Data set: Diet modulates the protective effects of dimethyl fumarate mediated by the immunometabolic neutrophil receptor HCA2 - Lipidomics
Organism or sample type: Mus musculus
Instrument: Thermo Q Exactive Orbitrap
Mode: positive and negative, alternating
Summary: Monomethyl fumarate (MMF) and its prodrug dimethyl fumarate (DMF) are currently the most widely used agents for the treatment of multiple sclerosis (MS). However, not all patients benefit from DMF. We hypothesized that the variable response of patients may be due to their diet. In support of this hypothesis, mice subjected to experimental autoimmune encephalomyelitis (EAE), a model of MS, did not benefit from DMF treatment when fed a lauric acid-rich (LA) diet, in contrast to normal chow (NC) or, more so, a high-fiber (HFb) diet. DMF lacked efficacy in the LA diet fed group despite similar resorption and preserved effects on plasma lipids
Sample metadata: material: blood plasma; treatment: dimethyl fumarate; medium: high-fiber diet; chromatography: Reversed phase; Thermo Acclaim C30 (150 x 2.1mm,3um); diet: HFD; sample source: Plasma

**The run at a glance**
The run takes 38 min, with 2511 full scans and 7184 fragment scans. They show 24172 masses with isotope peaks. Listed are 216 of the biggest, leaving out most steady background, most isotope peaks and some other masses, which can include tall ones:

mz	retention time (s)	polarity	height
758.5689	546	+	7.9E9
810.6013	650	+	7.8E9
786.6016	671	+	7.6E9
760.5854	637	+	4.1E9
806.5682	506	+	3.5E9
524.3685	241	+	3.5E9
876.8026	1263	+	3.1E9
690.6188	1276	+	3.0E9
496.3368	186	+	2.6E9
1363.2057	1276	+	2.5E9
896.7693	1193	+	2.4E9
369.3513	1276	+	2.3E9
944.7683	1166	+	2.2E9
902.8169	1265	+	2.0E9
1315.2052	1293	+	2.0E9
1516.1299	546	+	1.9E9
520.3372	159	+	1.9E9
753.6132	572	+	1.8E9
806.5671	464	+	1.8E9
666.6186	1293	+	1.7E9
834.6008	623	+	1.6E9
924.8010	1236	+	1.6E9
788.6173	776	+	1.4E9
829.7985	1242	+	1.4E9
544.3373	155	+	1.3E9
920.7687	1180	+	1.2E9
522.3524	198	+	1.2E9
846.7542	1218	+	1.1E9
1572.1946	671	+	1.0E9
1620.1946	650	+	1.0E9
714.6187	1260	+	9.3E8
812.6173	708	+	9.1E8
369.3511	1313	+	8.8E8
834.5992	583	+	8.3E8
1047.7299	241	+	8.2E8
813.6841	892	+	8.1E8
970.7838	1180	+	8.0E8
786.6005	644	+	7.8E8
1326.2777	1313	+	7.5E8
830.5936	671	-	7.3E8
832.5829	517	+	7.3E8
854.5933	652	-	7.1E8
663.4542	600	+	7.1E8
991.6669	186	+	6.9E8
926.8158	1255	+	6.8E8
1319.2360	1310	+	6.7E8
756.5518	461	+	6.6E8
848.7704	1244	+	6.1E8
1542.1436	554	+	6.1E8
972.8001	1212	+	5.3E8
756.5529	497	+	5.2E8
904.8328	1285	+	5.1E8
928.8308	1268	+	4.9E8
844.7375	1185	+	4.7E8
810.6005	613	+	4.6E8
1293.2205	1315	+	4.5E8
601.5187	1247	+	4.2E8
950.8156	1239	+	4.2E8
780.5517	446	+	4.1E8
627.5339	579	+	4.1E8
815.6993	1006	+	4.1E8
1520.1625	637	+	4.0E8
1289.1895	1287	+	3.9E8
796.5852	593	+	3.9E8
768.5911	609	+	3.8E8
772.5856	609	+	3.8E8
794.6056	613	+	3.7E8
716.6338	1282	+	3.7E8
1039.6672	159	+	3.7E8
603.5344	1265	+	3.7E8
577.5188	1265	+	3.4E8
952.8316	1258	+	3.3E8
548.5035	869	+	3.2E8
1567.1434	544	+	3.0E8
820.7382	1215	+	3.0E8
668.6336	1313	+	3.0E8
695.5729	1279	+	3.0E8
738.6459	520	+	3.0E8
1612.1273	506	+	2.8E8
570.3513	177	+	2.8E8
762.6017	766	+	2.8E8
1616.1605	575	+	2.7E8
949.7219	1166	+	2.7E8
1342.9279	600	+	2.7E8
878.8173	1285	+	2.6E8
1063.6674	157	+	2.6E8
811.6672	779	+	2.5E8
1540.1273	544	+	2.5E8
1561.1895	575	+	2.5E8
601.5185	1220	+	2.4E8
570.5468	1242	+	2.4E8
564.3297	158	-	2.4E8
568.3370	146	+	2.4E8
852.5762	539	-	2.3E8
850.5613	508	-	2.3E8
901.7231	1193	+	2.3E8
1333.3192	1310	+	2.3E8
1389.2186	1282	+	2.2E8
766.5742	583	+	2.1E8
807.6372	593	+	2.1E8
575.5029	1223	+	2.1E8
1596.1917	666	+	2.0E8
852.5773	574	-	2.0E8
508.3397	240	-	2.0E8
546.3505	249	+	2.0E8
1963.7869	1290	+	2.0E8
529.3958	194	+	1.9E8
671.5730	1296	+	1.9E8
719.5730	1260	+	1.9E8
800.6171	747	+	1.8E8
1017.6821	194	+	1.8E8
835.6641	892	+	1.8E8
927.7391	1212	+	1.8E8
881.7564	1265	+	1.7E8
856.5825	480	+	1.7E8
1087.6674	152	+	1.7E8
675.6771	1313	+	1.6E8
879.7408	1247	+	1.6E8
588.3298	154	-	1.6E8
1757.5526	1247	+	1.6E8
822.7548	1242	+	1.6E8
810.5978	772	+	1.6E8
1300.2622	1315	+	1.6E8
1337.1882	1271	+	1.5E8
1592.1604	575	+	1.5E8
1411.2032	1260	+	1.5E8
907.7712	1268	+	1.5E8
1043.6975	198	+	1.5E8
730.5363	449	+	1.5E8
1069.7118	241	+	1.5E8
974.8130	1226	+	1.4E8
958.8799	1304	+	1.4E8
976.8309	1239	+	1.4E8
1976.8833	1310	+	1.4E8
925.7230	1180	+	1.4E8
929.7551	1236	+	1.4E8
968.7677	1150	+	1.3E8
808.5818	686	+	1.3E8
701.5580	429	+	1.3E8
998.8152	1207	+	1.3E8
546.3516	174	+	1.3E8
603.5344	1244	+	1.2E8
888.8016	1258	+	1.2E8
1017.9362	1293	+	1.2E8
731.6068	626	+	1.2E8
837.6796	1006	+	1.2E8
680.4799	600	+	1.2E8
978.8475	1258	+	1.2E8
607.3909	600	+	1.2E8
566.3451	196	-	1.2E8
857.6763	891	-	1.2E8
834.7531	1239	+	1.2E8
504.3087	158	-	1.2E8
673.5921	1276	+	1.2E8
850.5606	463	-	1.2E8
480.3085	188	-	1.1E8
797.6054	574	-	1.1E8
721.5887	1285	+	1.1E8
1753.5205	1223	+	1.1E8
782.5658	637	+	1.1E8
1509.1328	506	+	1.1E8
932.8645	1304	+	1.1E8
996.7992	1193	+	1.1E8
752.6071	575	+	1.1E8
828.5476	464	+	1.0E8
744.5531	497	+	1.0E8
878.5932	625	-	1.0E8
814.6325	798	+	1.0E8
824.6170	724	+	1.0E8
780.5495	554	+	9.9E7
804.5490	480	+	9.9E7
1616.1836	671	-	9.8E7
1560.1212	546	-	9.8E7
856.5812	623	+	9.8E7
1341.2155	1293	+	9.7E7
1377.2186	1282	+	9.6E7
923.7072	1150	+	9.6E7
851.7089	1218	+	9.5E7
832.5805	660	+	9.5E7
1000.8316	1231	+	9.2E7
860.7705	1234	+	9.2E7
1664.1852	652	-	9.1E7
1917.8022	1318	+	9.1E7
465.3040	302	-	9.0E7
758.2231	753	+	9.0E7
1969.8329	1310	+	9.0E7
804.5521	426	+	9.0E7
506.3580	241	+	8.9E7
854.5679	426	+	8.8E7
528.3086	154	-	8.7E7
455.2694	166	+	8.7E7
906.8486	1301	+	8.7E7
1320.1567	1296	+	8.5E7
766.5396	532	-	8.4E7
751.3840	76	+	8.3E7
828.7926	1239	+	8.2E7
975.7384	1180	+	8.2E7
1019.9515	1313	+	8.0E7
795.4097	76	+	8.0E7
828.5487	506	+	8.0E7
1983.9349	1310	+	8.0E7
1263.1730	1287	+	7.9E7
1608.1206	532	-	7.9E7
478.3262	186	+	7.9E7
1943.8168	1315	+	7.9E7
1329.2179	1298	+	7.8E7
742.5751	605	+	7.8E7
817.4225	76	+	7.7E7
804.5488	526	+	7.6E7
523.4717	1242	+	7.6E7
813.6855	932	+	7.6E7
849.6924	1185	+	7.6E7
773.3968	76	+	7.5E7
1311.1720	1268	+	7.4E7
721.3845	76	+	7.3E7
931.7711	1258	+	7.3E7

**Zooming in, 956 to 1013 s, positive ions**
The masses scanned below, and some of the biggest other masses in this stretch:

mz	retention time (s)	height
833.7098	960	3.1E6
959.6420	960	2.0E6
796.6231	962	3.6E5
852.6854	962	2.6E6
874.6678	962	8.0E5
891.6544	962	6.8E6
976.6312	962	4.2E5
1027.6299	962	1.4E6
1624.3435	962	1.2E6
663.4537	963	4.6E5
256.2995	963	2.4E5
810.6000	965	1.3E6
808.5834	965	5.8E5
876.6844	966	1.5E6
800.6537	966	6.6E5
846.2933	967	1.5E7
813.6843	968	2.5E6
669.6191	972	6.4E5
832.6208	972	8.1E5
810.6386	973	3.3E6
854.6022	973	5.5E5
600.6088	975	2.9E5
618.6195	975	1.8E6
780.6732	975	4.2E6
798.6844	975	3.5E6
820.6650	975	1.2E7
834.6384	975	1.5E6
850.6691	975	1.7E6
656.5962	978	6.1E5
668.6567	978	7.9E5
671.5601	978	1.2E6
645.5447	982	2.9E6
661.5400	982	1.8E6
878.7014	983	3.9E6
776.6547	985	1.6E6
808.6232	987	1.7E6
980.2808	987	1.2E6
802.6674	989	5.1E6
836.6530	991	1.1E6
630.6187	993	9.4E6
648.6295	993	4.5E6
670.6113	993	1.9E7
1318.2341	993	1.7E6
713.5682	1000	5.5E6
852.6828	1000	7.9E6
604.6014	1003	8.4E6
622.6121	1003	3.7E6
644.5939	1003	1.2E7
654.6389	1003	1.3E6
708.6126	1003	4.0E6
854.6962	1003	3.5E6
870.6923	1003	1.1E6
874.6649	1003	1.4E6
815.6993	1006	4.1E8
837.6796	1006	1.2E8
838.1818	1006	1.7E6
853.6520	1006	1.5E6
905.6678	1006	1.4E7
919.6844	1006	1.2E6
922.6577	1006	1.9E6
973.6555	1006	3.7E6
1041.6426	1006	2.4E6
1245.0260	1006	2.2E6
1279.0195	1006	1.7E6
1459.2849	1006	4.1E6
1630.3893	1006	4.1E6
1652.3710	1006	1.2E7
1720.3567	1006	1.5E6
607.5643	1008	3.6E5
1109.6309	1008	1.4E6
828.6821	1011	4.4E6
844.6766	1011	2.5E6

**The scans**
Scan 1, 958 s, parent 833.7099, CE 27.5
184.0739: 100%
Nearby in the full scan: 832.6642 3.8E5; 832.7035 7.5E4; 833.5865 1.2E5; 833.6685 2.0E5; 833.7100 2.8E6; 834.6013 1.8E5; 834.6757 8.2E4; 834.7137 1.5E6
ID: Ion C47H98N2O7P+, likely [M+H]+ of C47H97N2O7P; structure open.
Peaks:
- 184.0739: C5H15NO4P+

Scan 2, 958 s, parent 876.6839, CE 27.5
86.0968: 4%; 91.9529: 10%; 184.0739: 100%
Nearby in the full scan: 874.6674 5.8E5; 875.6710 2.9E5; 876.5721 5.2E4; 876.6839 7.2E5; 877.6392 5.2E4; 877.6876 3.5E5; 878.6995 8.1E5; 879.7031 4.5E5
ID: Ion C52H95NO7P+, likely [M+H]+ of C52H94NO7P; structure open.
Peaks:
- 184.0739: C5H15NO4P+
- 86.0968: C5H12N+

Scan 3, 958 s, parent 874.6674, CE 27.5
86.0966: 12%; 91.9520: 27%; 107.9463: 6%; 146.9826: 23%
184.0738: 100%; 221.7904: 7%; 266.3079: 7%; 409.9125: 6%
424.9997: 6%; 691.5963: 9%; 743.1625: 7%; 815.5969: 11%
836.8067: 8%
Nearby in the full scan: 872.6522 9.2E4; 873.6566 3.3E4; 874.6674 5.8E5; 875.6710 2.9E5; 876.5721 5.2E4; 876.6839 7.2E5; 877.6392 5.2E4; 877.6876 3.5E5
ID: A weak lead: PC O-44:7, C52H92NO7P, [M+H]+. A better scan would help confirm this.
Peaks:
- 815.5969: C49H84O7P+
- 184.0738: C5H15NO4P+
- 86.0966: C5H12N+

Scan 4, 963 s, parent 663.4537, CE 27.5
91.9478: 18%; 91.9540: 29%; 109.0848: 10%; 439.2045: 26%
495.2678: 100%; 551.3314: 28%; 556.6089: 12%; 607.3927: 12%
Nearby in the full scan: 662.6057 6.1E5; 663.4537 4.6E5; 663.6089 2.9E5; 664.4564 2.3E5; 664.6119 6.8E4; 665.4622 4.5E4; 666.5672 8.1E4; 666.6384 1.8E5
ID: [M+H]+ of C42H63O4P; best candidate, uncertain: Tris(2,4-di-tert-butylphenyl)phosphate, CC(C)(C)c1ccc(OP(=O)(Oc2ccc(C(C)(C)C)cc2C(C)(C)C)Oc2ccc(C(C)(C)C)cc2C(C)(C)C)c(C(C)(C)C)c1.
Ranked candidates for C42H63O4P [M+H]+:
- 0.67 Tris(2,4-di-tert-butylphenyl)phosphate, CC(C)(C)c1ccc(OP(=O)(Oc2ccc(C(C)(C)C)cc2C(C)(C)C)Oc2ccc(C(C)(C)C)cc2C(C)(C)C)c(C(C)(C)C)c1
- 0.07 tris(3,5-ditert-butylphenyl) phosphate, CC(C)(C)c1cc(OP(=O)(Oc2cc(C(C)(C)C)cc(C(C)(C)C)c2)Oc2cc(C(C)(C)C)cc(C(C)(C)C)c2)cc(C(C)(C)C)c1
- 0.26 other
Peaks:
- 607.3927: C38H56O4P+
- 551.3314: C34H48O4P+
- 495.2678: C30H40O4P+
- 439.2045: C26H32O4P+

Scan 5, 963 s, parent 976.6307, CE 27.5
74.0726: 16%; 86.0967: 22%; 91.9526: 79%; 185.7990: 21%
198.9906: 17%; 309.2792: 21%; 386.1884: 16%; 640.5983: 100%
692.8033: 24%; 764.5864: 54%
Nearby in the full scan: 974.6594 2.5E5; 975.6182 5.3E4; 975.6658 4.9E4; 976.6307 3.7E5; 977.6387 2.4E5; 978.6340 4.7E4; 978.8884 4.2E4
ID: Small ions: 86.0967 C5H12N+, 74.0726 C2H8N3+. Possible markers: 86.0967 (leucine or isoleucine immonium).

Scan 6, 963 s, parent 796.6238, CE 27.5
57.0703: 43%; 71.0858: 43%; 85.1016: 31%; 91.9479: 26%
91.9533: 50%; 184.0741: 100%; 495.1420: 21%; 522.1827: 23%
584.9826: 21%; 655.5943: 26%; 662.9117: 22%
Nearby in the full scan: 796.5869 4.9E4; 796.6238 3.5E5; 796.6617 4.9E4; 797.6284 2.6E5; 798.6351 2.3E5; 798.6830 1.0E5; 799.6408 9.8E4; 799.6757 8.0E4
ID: Lipid: PC O-38:4 (C46H86NO7P, [M+H]+). Sum composition; the individual chains are not resolved.
Peaks:
- 184.0741: C5H15NO4P+
- 85.1016: C6H13+
- 71.0858: C5H11+
- 57.0703: C4H9+

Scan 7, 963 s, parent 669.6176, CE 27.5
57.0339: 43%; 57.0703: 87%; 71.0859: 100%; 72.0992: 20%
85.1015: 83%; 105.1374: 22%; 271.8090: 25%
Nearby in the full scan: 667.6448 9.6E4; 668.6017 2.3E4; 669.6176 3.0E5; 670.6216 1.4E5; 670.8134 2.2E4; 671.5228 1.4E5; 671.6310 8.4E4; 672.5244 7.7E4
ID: Best ion formula, uncertain: C45H81O3+.
Peaks:
- 85.1015: C6H13+
- 71.0859: C5H11+
- 57.0703: C4H9+
- 57.0339: C3H5O+

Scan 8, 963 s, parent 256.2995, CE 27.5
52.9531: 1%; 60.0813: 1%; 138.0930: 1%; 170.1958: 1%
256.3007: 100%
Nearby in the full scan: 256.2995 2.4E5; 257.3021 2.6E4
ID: Composition C17H38N+; not identified further.

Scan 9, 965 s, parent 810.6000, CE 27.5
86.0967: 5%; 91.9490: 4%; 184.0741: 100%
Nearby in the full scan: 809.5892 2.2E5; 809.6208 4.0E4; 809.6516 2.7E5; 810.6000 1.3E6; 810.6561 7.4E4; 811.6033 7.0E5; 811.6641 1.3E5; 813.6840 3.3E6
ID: Ion C46H85NO8P+, likely [M+H]+ of C46H84NO8P; structure open.
Peaks:
- 184.0741: C5H15NO4P+
- 86.0967: C5H12N+

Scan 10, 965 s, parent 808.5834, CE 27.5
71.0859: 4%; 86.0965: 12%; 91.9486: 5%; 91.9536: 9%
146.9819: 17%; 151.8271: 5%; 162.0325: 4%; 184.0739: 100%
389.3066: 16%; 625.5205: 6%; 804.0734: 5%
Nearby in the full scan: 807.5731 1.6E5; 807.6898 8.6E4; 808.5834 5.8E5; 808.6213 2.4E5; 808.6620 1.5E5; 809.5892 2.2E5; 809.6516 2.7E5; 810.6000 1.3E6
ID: Ion C46H83NO8P+, likely [M+H]+ of C46H82NO8P; structure open. A better scan would help confirm this.
Peaks:
- 389.3066: C25H41O3+
- 184.0739: C5H15NO4P+
- 162.0325: C5H9NO3P+
- 86.0965: C5H12N+
- 71.0859: C5H11+

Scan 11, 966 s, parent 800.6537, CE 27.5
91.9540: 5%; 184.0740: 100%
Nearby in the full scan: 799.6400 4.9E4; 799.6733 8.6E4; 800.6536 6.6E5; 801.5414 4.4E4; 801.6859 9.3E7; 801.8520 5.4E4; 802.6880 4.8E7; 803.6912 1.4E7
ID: ether phosphatidylcholine; PC O-38:2; C46H90NO7P; [M+H]+.
Peaks:
- 184.0740: C5H15NO4P+

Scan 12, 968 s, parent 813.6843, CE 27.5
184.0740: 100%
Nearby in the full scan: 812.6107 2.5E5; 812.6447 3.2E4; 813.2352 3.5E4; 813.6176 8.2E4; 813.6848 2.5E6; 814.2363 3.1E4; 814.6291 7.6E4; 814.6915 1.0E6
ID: Ion C47H94N2O6P+, likely [M+H]+ of C47H93N2O6P; structure open.
Peaks:
- 184.0740: C5H15NO4P+

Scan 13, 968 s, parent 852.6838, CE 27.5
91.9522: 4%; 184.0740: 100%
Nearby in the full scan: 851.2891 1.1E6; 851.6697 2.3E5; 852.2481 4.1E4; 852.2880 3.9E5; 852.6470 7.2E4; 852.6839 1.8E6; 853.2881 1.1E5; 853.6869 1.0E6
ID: [M+H]+ of PC O-42:4, C50H94NO7P (rule-based lipid annotation).
Peaks:
- 184.0740: C5H15NO4P+

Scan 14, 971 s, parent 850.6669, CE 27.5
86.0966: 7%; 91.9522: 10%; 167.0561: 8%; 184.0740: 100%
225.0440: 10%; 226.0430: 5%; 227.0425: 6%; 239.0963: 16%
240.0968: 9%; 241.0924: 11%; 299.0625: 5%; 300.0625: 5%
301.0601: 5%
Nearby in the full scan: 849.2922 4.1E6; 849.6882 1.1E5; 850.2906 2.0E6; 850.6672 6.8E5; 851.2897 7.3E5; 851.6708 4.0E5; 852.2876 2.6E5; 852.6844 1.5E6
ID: Probably PC O-42:5, C50H92NO7P, as [M+H]+. The spectrum may be mixed.
Peaks:
- 300.0625: C12H15NO6P+
- 239.0963: C15H13NO2+•
- 184.0740: C5H15NO4P+
- 86.0966: C5H12N+

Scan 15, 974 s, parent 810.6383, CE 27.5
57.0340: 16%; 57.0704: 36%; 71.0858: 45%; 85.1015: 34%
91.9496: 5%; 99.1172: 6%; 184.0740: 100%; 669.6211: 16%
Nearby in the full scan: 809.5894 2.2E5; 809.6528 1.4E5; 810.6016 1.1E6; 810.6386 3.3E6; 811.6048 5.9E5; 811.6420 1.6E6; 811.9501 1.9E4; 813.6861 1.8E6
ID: Best ion formula, uncertain: C47H89NO7P+. Class: Glycerophospholipids.
Peaks:
- 669.6211: C45H81O3+
- 184.0740: C5H15NO4P+
- 99.1172: C7H15+
- 85.1015: C6H13+
- 71.0858: C5H11+
- 57.0704: C4H9+
- 57.0340: C3H5O+

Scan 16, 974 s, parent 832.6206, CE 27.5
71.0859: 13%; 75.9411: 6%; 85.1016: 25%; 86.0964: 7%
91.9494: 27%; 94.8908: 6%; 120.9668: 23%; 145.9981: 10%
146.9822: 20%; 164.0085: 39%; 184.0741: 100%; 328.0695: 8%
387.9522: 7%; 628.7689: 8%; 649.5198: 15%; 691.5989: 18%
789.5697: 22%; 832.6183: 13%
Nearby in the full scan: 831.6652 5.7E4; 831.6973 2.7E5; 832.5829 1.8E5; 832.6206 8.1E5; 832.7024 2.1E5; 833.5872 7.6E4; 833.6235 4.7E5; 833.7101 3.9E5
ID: Appears at about the same time as scan 15, and the two masses fit one molecule, C47H88NO7P, as [M+H]+ there and [M+Na]+ here. From this scan alone: Composition C49H87NO7P+; not identified further. A better scan would help confirm this.
Peaks:
- 832.6183: C49H87NO7P+ precursor
- 789.5697: C46H80NO7P+•
- 184.0741: C5H15NO4P+
- 86.0964: C5H12N+
- 85.1016: C6H13+
- 71.0859: C5H11+

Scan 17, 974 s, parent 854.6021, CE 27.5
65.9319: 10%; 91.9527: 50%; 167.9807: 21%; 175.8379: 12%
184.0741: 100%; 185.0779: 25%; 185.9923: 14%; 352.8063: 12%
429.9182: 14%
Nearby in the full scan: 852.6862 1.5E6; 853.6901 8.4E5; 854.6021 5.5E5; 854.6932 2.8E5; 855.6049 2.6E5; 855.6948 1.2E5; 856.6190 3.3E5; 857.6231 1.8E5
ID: Elutes with scan 15, and the two masses fit one molecule, C47H88NO7P, as [M+H]+ there and [M+2Na-H]+ here. Without that clue: Best ion formula, uncertain: C46H90KNO8P+. Another ion of the same compound would help confirm this.

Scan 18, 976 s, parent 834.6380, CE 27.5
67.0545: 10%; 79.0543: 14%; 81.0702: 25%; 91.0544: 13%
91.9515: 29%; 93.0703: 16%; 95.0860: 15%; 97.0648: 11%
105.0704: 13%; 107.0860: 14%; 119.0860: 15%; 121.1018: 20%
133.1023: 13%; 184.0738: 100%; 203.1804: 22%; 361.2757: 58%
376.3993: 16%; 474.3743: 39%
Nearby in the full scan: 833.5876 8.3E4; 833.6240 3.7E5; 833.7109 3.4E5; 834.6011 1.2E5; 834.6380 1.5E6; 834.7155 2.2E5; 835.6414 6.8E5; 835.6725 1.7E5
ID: Best ion formula, uncertain: C49H89NO7P+.
Peaks:
- 474.3743: C26H53NO4P+
- 361.2757: C23H37O3+
- 203.1804: C15H23+
- 184.0738: C5H15NO4P+
- 133.1023: C10H13+
- 121.1018: C9H13+
- 119.0860: C9H11+
- 107.0860: C8H11+
- 105.0704: C8H9+
- 97.0648: C6H9O+
- 95.0860: C7H11+
- 93.0703: C7H9+
- 91.0544: C7H7+
- 81.0702: C6H9+
- 79.0543: C6H7+
- 67.0545: C5H7+

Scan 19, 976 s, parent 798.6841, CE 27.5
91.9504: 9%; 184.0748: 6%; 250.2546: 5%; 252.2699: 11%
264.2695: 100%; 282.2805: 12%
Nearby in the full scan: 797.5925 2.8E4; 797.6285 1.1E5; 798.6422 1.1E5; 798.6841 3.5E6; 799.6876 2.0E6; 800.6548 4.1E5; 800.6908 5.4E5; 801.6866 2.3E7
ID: The fragments point to hexosylceramide: HexCer 18:1;O2/23:0, C47H91NO8, [M+H]+. Double-bond positions are not determined.
Peaks:
- 282.2805: C18H36NO+
- 264.2695: C18H34N+
- 252.2699: C17H34N+
- 250.2546: C17H32N+

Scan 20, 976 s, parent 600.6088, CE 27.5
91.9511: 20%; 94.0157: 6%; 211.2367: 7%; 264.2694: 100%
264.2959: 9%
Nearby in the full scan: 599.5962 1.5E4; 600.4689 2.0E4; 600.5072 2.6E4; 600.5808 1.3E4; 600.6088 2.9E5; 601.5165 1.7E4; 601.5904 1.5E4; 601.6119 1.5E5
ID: A weak lead: Cer 41:1;O2, C41H81NO3, [M+H-2H2O]+. Another ion of the same compound would help confirm this.
Peaks:
- 264.2694: C18H34N+

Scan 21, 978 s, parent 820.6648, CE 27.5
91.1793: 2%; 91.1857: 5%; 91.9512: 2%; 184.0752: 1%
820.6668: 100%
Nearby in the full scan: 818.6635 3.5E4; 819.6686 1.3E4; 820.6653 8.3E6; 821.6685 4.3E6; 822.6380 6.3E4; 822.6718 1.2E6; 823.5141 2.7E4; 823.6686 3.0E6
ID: Appears at about the same time as scan 19, and together they fit one molecule, C47H91NO8, as [M+H]+ there and [M+Na]+ here. So this ion is probably C47H91NNaO8+.

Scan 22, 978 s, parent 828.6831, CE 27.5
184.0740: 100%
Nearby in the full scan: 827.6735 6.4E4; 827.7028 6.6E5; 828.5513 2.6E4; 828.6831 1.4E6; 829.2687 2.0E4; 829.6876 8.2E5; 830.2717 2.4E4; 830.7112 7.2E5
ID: Ion C48H95NO7P+, likely [M+H]+ of C48H94NO7P; structure open.
Peaks:
- 184.0740: C5H15NO4P+

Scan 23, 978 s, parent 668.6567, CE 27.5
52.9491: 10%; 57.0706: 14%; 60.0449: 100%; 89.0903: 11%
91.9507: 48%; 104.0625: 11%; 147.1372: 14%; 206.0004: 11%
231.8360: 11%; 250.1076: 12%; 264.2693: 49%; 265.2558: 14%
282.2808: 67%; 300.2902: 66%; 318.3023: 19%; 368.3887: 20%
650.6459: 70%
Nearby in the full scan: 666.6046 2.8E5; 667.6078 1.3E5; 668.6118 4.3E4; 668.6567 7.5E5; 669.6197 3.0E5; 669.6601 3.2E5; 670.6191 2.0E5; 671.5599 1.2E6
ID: Ion C42H86NO4+, likely [M+H]+ of C42H85NO4; structure open. Class: Sphingolipids.
Peaks:
- 650.6459: C42H84NO3+
- 368.3887: C24H50NO+
- 318.3023: C18H40NO3+
- 300.2902: C18H38NO2+
- 282.2808: C18H36NO+
- 264.2693: C18H34N+
- 147.1372: C8H19O2+
- 104.0625: C8H8+•
- 60.0449: C2H6NO+
- 57.0706: C4H9+

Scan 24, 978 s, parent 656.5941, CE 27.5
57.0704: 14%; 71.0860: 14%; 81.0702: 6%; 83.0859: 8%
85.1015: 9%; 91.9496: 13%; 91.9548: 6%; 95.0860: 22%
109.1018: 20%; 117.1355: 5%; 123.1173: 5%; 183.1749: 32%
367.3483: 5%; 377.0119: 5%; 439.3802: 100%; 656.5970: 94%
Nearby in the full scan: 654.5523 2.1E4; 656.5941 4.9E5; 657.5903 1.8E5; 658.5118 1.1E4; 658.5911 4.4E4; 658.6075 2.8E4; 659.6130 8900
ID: Small ions: 123.1173 C9H15+, 109.1018 C8H13+, 95.0860 C7H11+, 85.1015 C6H13+, 83.0859 C6H11+, 81.0702 C6H9+, 71.0860 C5H11+, 57.0704 C4H9+. Candidate ion formulas, none certain: C43H78NO3+, score 0.28.

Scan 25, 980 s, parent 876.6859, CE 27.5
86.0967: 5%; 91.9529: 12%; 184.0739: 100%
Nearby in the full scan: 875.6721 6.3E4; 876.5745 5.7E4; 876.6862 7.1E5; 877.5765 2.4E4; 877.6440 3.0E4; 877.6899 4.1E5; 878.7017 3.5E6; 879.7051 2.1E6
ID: Ion C52H95NO7P+, likely [M+H]+ of C52H94NO7P; structure open.
Peaks:
- 184.0739: C5H15NO4P+
- 86.0967: C5H12N+

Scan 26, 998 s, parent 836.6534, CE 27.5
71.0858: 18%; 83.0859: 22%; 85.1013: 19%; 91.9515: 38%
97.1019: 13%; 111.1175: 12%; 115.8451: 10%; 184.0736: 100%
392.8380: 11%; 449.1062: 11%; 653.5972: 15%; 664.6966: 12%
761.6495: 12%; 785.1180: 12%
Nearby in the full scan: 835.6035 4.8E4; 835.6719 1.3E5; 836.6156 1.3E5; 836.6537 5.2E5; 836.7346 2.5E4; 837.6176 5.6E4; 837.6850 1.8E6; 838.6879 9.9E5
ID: Best ion formula, uncertain: C49H91NO7P+. A better scan would help confirm this.
Peaks:
- 184.0736: C5H15NO4P+
- 111.1175: C8H15+
- 97.1019: C7H13+
- 85.1013: C6H13+
- 83.0859: C6H11+
- 71.0858: C5H11+

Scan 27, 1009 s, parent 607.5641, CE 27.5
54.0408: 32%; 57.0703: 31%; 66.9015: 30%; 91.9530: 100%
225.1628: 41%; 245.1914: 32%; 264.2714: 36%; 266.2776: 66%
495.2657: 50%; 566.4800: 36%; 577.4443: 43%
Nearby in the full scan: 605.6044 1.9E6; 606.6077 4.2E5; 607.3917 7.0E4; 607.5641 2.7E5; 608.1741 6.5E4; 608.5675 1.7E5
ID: Best ion formula, uncertain: C39H75O4+. Another ion of the same compound would help confirm this. Much of the strong signal is not assigned to this ion.

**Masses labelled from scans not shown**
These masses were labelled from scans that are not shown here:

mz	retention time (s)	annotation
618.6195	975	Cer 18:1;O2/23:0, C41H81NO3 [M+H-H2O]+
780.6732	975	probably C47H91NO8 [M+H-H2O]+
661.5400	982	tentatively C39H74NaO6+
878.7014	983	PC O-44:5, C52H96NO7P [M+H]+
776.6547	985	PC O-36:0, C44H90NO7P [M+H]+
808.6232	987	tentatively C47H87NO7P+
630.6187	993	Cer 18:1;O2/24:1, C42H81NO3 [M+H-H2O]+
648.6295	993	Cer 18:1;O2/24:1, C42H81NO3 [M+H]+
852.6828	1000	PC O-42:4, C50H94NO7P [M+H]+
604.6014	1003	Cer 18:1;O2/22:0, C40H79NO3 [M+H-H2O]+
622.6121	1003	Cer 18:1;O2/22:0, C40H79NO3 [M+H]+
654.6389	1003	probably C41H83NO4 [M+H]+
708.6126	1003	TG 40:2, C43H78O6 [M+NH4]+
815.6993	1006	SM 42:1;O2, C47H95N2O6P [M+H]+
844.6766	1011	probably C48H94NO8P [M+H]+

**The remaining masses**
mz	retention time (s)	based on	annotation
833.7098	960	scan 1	probably C47H97N2O7P [M+H]+
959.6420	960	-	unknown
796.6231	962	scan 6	PC O-38:4, C46H86NO7P [M+H]+
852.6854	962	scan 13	PC O-42:4, C50H94NO7P [M+H]+
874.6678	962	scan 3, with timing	tentatively PC O-44:7, C52H92NO7P [M+H]+, though it may just be [M+Na]+ of the molecule that gives 852.6854 (PC O-42:4)
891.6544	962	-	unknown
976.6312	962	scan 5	unknown
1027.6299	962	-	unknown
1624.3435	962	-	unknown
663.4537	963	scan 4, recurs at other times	tentatively Tris(2,4-di-tert-butylphenyl)phosphate, C42H63O4P [M+H]+, usually a lab contaminant (perhaps background, or a peak's tail)
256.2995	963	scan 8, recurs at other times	probably C17H38N+ (perhaps background, or a peak's tail)
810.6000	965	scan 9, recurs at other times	probably C46H84NO8P [M+H]+ (perhaps background, or a peak's tail)
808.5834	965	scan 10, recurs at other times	probably C46H82NO8P [M+H]+ (perhaps background, or a peak's tail)
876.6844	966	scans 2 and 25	probably C52H94NO7P [M+H]+
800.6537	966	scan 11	PC O-38:2, C46H90NO7P [M+H]+
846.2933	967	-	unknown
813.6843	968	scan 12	probably C47H93N2O6P [M+H]+
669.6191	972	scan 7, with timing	C45H81O3+, probably an in-source fragment of the molecule that gives 810.6386 (tentatively C47H88NO7P)
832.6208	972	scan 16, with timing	probably C49H87NO7P+, though it may just be [M+Na]+ of the molecule that gives 810.6386 (tentatively C47H88NO7P)
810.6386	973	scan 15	tentatively C47H89NO7P+, which with 669.6191 fits [M+H]+ of C47H88NO7P
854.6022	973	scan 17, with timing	tentatively C46H90KNO8P+, though it may just be [M+2Na-H]+ of the molecule that gives 810.6386 (tentatively C47H88NO7P)
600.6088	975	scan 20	tentatively Cer 41:1;O2, C41H81NO3 [M+H-2H2O]+
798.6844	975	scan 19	HexCer 18:1;O2/23:0, C47H91NO8 [M+H]+
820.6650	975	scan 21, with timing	probably [M+Na]+ of the molecule that gives 798.6844 (HexCer 18:1;O2/23:0)
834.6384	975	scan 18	tentatively C49H89NO7P+
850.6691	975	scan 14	likely PC O-42:5, C50H92NO7P [M+H]+ (the spectrum may be mixed)
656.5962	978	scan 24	unknown
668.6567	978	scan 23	probably C42H85NO4 [M+H]+
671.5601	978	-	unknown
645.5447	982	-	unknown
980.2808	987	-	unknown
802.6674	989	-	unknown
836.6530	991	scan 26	tentatively C49H91NO7P+
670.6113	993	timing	probably [M+Na]+ of the molecule that gives 648.6295 (Cer 18:1;O2/24:1)
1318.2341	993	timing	probably [2M+Na]+ of the molecule that gives 648.6295 (Cer 18:1;O2/24:1)
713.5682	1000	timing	probably [M+Na]+ of the molecule that gives 708.6126 (TG 40:2)
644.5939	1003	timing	probably [M+Na]+ of the molecule that gives 622.6121 (Cer 18:1;O2/22:0)
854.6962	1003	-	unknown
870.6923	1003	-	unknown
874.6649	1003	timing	probably [M+Na]+ of the molecule that gives 852.6828 (PC O-42:4)
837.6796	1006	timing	probably [M+Na]+ of the molecule that gives 815.6993 (SM 42:1;O2)
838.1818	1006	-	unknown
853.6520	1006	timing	probably [M+K]+ of the molecule that gives 815.6993 (SM 42:1;O2)
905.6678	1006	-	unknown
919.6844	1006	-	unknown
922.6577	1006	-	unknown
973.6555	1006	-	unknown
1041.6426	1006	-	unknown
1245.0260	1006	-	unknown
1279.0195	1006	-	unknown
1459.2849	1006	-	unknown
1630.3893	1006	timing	probably [2M+H]+ of the molecule that gives 815.6993 (SM 42:1;O2)
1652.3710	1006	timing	probably [2M+Na]+ of the molecule that gives 815.6993 (SM 42:1;O2)
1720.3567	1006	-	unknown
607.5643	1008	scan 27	tentatively C39H75O4+ (the spectrum may be mixed)
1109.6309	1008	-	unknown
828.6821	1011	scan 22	probably C48H94NO7P [M+H]+

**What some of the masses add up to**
- At 973 s, 2 masses probably come from one molecule, C47H88NO7P: 810.6386 [M+H]+ and 669.6191 fragment.
- At 975 s, 2 masses probably come from one molecule, HexCer 18:1;O2/23:0 (C47H91NO8): 798.6844 [M+H]+ and 820.6650 [M+Na]+.
- At 993 s, 3 masses probably come from one molecule, Cer 18:1;O2/24:1 (C42H81NO3): 648.6295 [M+H]+, 670.6113 [M+Na]+ and 1318.2341 [2M+Na]+.
- At 1000 s, 2 masses probably come from one molecule, PC O-42:4 (C50H94NO7P): 852.6828 [M+H]+ and 874.6649 [M+Na]+.
- At 1003 s, 2 masses probably come from one molecule, TG 40:2 (C43H78O6): 708.6126 [M+NH4]+ and 713.5682 [M+Na]+.
- At 1003 s, 2 masses probably come from one molecule, Cer 18:1;O2/22:0 (C40H79NO3): 622.6121 [M+H]+ and 644.5939 [M+Na]+.
- At 1006 s, 5 masses probably come from one molecule, SM 42:1;O2 (C47H95N2O6P): 815.6993 [M+H]+, 837.6796 [M+Na]+, 853.6520 [M+K]+, 1630.3893 [2M+H]+ and 1652.3710 [2M+Na]+.